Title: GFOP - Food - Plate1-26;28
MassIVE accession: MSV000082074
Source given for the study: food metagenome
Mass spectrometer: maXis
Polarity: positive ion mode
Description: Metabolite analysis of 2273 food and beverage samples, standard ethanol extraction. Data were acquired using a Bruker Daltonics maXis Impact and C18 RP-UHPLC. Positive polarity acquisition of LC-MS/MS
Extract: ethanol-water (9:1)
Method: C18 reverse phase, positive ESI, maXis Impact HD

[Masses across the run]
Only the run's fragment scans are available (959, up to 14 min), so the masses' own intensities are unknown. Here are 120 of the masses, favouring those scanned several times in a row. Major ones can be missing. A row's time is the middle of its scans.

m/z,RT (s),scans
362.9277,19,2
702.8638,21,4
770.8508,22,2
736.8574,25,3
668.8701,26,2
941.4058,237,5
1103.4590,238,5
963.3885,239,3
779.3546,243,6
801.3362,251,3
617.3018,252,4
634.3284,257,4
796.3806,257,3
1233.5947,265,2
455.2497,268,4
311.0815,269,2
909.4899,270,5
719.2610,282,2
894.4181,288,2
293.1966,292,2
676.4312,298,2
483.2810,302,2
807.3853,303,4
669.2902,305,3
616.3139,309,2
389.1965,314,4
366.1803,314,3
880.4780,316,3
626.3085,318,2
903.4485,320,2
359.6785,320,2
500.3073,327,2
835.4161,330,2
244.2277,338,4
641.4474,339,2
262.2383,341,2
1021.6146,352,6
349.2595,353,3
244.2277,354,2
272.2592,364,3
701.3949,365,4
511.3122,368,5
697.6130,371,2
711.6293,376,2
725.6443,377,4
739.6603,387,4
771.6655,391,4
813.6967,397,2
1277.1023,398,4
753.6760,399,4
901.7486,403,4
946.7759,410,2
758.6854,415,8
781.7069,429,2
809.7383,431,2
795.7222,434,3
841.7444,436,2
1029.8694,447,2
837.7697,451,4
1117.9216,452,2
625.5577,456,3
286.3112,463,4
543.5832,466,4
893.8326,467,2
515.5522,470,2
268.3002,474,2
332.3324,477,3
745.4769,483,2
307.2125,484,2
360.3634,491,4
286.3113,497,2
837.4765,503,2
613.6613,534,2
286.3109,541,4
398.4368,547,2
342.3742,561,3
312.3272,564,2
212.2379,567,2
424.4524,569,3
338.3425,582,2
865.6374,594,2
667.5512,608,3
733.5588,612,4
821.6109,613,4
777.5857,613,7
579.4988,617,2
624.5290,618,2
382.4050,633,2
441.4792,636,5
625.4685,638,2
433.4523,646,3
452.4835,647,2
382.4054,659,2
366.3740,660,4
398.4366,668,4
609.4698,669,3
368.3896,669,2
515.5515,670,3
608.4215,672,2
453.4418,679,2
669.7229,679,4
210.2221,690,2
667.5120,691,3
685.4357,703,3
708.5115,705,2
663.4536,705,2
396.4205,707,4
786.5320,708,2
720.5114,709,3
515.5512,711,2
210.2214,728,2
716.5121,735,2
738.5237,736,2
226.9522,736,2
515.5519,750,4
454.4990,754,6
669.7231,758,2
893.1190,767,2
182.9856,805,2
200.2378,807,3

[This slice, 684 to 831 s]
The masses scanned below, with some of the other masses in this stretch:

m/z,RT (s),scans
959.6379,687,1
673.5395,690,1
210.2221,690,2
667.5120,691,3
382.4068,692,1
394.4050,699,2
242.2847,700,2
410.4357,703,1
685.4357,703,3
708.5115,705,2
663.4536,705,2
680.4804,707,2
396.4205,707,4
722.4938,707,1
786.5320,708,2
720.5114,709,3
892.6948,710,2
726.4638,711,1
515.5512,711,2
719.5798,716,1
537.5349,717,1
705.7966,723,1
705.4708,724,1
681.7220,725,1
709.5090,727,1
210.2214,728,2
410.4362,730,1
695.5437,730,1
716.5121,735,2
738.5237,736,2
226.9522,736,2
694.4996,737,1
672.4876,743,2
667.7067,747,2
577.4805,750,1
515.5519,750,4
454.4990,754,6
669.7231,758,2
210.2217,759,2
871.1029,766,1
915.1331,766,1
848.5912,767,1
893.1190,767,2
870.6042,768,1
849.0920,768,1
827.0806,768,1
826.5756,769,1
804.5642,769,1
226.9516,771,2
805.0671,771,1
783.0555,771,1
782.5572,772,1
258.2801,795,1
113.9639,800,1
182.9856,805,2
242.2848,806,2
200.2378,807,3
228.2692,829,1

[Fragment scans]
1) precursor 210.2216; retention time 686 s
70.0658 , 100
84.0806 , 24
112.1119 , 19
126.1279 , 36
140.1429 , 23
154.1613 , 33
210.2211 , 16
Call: Ion C14H28N+, likely [M+H]+ of C14H27N; structure open.
Peak formulas, by exact mass:
  210.2211 = C14H28N+ precursor
  140.1429 = C9H18N+ (C5H10 lost)
  126.1279 = C8H16N+ (C6H12 lost)
  112.1119 = C7H14N+ (C7H14 lost)
  84.0806 = C5H10N+
  70.0658 = C4H8N+

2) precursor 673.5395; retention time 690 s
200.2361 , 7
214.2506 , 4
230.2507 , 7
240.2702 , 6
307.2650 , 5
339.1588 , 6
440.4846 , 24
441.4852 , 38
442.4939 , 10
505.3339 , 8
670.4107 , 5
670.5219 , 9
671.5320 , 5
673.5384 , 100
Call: Composition C40H74NaO6+; not identified further. A better scan would help confirm this.

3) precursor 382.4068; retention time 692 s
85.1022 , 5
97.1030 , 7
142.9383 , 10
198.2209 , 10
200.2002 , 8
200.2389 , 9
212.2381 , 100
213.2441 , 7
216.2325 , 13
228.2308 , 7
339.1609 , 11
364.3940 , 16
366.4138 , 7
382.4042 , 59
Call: Tentative composition C25H52NO+. This spectrum alone may not be enough to confirm it.
Structure candidates for C25H51NO [M+H]+, most likely first:
  N-dodecyl-N-methyldodecanamide, CCCCCCCCCCCCN(C)C(=O)CCCCCCCCCCC (22%)
  N-dodecyltridecanamide, CCCCCCCCCCCCNC(=O)CCCCCCCCCCCC (4%)
  not listed (74%)
Peak formulas, by exact mass:
  382.4042 = C25H52NO+ precursor
  364.3940 = C25H50N+ (H2O lost)
  216.2325 = C13H30NO+
  212.2381 = C14H30N+
  85.1022 = C6H13+

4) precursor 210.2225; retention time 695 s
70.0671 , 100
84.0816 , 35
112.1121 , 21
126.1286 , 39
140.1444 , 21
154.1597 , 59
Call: Ion C14H28N+, likely [M+H]+ of C14H27N; structure open.
Peak formulas, by exact mass:
  154.1597 = C10H20N+ (C4H8 lost)
  140.1444 = C9H18N+ (C5H10 lost)
  126.1286 = C8H16N+ (C6H12 lost)
  112.1121 = C7H14N+ (C7H14 lost)
  84.0816 = C5H10N+

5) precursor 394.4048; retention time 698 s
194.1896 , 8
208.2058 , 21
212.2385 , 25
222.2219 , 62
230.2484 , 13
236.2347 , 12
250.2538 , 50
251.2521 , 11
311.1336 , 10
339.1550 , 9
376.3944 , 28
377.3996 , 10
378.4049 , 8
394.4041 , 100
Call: Mass differences fit H2O to 376.3944. Candidate ion formulas, none certain: C26H52NO+ 0.95. If right, neutral C26H51NO, [M+H]+. Assuming C26H52NO+: peaks explained: 376.3944 C26H50N+, 250.2538 C17H32N+, 230.2484 C14H32NO+, 222.2219 C15H28N+, 212.2385 C14H30N+, 208.2058 C14H26N+. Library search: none.

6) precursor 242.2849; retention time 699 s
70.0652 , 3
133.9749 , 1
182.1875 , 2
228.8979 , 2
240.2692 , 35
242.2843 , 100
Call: Composition C16H36N+; not identified further.

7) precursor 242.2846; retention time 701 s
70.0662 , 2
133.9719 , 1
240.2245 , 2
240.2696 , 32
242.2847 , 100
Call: Composition C16H36N+; not identified further.

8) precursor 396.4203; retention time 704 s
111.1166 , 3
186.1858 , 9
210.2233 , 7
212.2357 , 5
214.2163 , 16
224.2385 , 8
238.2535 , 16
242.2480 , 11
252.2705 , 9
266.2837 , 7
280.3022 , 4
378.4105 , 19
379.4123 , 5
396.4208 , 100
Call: Ion C26H54NO+, likely [M+H]+ of C26H53NO; structure open.
Peak formulas, by exact mass:
  396.4208 = C26H54NO+ precursor
  378.4105 = C26H52N+ (H2O lost)
  266.2837 = C18H36N+
  242.2480 = C15H32NO+
  238.2535 = C16H32N+
  224.2385 = C15H30N+
  214.2163 = C13H28NO+
  186.1858 = C11H24NO+
  111.1166 = C8H15+

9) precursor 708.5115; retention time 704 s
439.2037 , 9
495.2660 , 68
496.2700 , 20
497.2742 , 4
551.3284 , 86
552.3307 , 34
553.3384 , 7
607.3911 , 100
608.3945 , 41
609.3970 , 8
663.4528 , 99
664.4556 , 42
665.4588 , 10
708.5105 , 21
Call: Mass differences fit C2H7N to 663.4528. Candidate ion formulas, none certain: C46H66N3O3+ 0.09. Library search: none.

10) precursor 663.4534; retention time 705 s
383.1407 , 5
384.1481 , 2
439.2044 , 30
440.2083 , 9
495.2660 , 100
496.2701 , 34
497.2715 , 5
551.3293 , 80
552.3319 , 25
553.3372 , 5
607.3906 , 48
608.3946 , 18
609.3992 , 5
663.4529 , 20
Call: Neutral formula C42H63O4P ([M+H]+); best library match Tris(2,4-di-tert-butylphenyl)phosphate, SMILES CC(C)(C)c1ccc(OP(=O)(Oc2ccc(C(C)(C)C)cc2C(C)(C)C)Oc2ccc(C(C)(C)C)cc2C(C)(C)C)c(C(C)(C)C)c1.
Peak formulas, by exact mass:
  663.4529 = C42H64O4P+ precursor
  607.3906 = C38H56O4P+ (C4H8 lost)
  551.3293 = C34H48O4P+
  495.2660 = C30H40O4P+
  439.2044 = C26H32O4P+
  383.1407 = C22H24O4P+

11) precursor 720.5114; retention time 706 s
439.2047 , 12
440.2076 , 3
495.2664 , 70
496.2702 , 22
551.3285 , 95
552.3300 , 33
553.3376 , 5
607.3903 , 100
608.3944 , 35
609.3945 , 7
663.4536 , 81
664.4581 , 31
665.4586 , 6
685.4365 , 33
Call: Candidate ion formulas, none certain: C38H76NO7P2+ 0.38. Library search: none.

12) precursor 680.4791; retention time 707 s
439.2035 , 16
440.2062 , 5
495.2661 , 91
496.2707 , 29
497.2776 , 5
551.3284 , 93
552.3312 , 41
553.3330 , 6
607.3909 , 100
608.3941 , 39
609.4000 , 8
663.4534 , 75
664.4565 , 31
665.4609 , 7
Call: Appears at about the same time as scan 10, and together they fit one molecule, C42H63O4P, as [M+H]+ there and [M+NH4]+ here. [M+NH4]+ of C42H63O4P, probably Tris(2,4-di-tert-butylphenyl)phosphate, CC(C)(C)c1ccc(OP(=O)(Oc2ccc(C(C)(C)C)cc2C(C)(C)C)Oc2ccc(C(C)(C)C)cc2C(C)(C)C)c(C(C)(C)C)c1.
Structure candidates for C42H63O4P [M+NH4]+, most likely first:
  Tris(2,4-di-tert-butylphenyl)phosphate, CC(C)(C)c1ccc(OP(=O)(Oc2ccc(C(C)(C)C)cc2C(C)(C)C)Oc2ccc(C(C)(C)C)cc2C(C)(C)C)c(C(C)(C)C)c1 (80%)
  not listed (20%)
Peak formulas, by exact mass:
  663.4534 = C42H64O4P+ (NH3 lost)
  607.3909 = C38H56O4P+ (C4H11N lost)
  551.3284 = C34H48O4P+
  495.2661 = C30H40O4P+
  439.2035 = C26H32O4P+

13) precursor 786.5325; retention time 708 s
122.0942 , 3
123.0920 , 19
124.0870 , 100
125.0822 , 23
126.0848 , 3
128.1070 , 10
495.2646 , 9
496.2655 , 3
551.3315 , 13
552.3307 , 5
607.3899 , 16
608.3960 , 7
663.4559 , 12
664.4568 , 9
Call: Low-mass fragments fit 125.0822 C5H9N4+, 124.0870 C6H10N3+, 123.0920 C7H11N2+. No formula scored well. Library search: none.

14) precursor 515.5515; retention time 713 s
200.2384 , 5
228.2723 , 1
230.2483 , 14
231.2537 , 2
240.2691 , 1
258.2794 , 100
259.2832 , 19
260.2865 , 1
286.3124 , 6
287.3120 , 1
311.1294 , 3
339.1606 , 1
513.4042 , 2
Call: Tentative composition C32H71N2O2+.
Peak formulas, by exact mass:
  258.2794 = C16H36NO+
  230.2483 = C14H32NO+
  200.2384 = C13H30N+

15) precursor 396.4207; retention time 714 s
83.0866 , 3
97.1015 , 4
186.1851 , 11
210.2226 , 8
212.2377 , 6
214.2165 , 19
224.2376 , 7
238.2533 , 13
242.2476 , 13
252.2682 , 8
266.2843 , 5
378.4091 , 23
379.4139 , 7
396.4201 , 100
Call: Ion C26H54NO+, likely [M+H]+ of C26H53NO; structure open.
Peak formulas, by exact mass:
  396.4201 = C26H54NO+ precursor
  378.4091 = C26H52N+ (H2O lost)
  266.2843 = C18H36N+
  252.2682 = C17H34N+
  242.2476 = C15H32NO+
  238.2533 = C16H32N+
  224.2376 = C15H30N+
  214.2165 = C13H28NO+
  212.2377 = C14H30N+
  210.2226 = C14H28N+
  186.1851 = C11H24NO+
  97.1015 = C7H13+
  83.0866 = C6H11+

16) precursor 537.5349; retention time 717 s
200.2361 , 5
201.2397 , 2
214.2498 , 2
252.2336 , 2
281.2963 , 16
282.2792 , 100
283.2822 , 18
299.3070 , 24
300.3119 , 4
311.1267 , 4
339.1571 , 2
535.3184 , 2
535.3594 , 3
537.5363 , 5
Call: Tentatively N-[2-(hexadecanoylamino)ethyl]hexadecanamide, CCCCCCCCCCCCCCCC(=O)NCCNC(=O)CCCCCCCCCCCCCCC or a related isomer (C34H68N2O2, [M+H]+). Likely class: Fatty Acyls. A better scan would help confirm this.
Peak formulas, by exact mass:
  537.5363 = C34H69N2O2+ precursor
  299.3070 = C18H39N2O+
  282.2792 = C18H36NO+
  281.2963 = C18H37N2+

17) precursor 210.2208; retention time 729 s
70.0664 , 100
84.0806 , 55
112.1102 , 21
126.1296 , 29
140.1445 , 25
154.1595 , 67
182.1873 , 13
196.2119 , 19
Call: Low-mass fragments fit 154.1595 C10H20N+, 84.0806 C5H10N+. No formula scored well. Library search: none.

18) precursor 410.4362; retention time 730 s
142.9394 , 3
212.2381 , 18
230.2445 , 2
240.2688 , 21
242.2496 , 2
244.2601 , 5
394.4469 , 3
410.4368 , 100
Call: Tentative composition C27H56NO+.
Peak formulas, by exact mass:
  410.4368 = C27H56NO+ precursor
  240.2688 = C16H34N+
  212.2381 = C14H30N+

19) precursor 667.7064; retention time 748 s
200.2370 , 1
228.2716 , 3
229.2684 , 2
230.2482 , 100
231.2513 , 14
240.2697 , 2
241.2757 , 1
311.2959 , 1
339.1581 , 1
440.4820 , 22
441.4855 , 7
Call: Candidate ion formulas, none certain: C43H91N2O2+ 0.34. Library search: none.

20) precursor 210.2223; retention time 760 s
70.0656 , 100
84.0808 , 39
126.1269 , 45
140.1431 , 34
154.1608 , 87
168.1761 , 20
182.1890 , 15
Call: Tentative composition C14H28N+. A better scan would help confirm this.
Peak formulas, by exact mass:
  140.1431 = C9H18N+ (C5H10 lost)
  84.0808 = C5H10N+
  70.0656 = C4H8N+

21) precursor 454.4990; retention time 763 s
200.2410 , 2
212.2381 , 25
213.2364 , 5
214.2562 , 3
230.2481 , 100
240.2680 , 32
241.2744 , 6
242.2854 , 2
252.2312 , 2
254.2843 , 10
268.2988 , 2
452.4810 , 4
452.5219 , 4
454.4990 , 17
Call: Composition C30H64NO+; not identified further.
Peak formulas, by exact mass:
  454.4990 = C30H64NO+ precursor
  254.2843 = C17H36N+
  240.2680 = C16H34N+
  230.2481 = C14H32NO+
  212.2381 = C14H30N+

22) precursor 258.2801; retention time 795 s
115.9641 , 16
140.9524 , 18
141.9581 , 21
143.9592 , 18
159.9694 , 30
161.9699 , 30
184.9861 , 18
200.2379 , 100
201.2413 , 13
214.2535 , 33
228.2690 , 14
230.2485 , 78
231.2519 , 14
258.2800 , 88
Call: Tentative composition C16H36NO+.

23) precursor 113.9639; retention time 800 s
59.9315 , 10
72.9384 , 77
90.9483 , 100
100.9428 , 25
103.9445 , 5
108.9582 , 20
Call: Likely inorganic or metal-containing ion.

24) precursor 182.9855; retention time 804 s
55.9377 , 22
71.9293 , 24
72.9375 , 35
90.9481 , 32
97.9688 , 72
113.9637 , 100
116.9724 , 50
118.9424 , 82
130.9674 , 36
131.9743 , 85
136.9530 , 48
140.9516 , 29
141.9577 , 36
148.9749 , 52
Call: Likely inorganic or metal-containing ion.

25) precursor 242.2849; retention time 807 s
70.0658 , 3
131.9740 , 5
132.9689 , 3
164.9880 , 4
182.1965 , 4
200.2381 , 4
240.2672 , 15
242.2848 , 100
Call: Composition C16H36N+; not identified further. A better scan would help confirm this.

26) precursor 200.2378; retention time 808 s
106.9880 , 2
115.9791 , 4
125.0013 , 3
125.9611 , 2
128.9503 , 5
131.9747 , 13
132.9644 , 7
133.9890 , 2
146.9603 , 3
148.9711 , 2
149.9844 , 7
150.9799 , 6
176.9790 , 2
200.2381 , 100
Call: Tentative composition C13H30N+.

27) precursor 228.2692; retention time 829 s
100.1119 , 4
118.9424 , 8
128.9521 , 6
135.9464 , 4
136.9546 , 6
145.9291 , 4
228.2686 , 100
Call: Tentative composition C15H34N+.

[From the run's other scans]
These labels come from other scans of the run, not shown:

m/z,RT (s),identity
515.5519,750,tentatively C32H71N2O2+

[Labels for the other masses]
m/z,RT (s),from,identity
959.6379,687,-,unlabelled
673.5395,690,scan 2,probably C40H74NaO6+
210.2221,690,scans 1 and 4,probably C14H27N [M+H]+
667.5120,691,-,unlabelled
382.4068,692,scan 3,tentatively C25H52NO+
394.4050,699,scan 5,unlabelled
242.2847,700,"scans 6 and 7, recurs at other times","probably C16H36N+ (perhaps background, or a peak's tail)"
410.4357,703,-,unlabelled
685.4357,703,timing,"probably [M+Na]+ of the molecule that gives 663.4536 (putatively Tris(2,4-di-tert-butylphenyl)phosphate), usually a lab contaminant"
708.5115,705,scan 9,unlabelled
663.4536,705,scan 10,"putatively Tris(2,4-di-tert-butylphenyl)phosphate, C42H63O4P [M+H]+, usually a lab contaminant"
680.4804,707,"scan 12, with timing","probably [M+NH4]+ of the molecule that gives 663.4536 (putatively Tris(2,4-di-tert-butylphenyl)phosphate), usually a lab contaminant"
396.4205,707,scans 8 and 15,probably C26H53NO [M+H]+
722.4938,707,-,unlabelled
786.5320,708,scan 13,unlabelled
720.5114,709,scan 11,unlabelled
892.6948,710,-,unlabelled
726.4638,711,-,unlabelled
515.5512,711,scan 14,tentatively C32H71N2O2+
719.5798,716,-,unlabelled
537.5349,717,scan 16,"tentatively N-[2-(hexadecanoylamino)ethyl]hexadecanamide or an isomer, C34H68N2O2 [M+H]+, usually a lab contaminant"
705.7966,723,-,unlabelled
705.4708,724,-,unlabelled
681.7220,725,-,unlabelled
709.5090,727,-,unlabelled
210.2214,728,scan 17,unlabelled
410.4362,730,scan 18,tentatively C27H56NO+
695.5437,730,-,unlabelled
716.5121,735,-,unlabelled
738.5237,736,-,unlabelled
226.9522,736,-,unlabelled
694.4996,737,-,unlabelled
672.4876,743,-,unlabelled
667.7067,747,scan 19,unlabelled
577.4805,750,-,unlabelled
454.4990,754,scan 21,C30H64NO+
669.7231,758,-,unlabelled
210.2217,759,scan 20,tentatively C14H28N+
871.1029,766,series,"probably a PEG-type polymer or detergent, in a series 44.026 Da apart in neutral mass"
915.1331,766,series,"probably a PEG-type polymer or detergent, in a series 44.026 Da apart in neutral mass"
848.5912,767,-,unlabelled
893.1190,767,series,"probably a PEG-type polymer or detergent, in a series 44.026 Da apart in neutral mass"
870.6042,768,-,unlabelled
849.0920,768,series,"probably a PEG-type polymer or detergent, in a series 44.026 Da apart in neutral mass"
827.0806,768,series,"probably a PEG-type polymer or detergent, in a series 44.026 Da apart in neutral mass"
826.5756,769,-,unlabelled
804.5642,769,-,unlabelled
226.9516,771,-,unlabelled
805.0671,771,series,"probably a PEG-type polymer or detergent, in a series 44.026 Da apart in neutral mass"
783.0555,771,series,"probably a PEG-type polymer or detergent, in a series 44.026 Da apart in neutral mass"
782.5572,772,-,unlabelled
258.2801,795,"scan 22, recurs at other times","tentatively C16H36NO+ (perhaps background, or a peak's tail)"
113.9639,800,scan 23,probably an inorganic or metal-containing ion
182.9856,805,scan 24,probably an inorganic or metal-containing ion
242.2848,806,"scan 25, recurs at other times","probably C16H36N+ (perhaps background, or a peak's tail)"
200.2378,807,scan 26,tentatively C13H30N+
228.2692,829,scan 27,tentatively C15H34N+

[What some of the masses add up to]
- At 705 s, 3 masses probably come from one molecule, putatively Tris(2,4-di-tert-butylphenyl)phosphate (C42H63O4P), usually a lab contaminant: 663.4536 [M+H]+, 685.4357 [M+Na]+ and 680.4804 [M+NH4]+.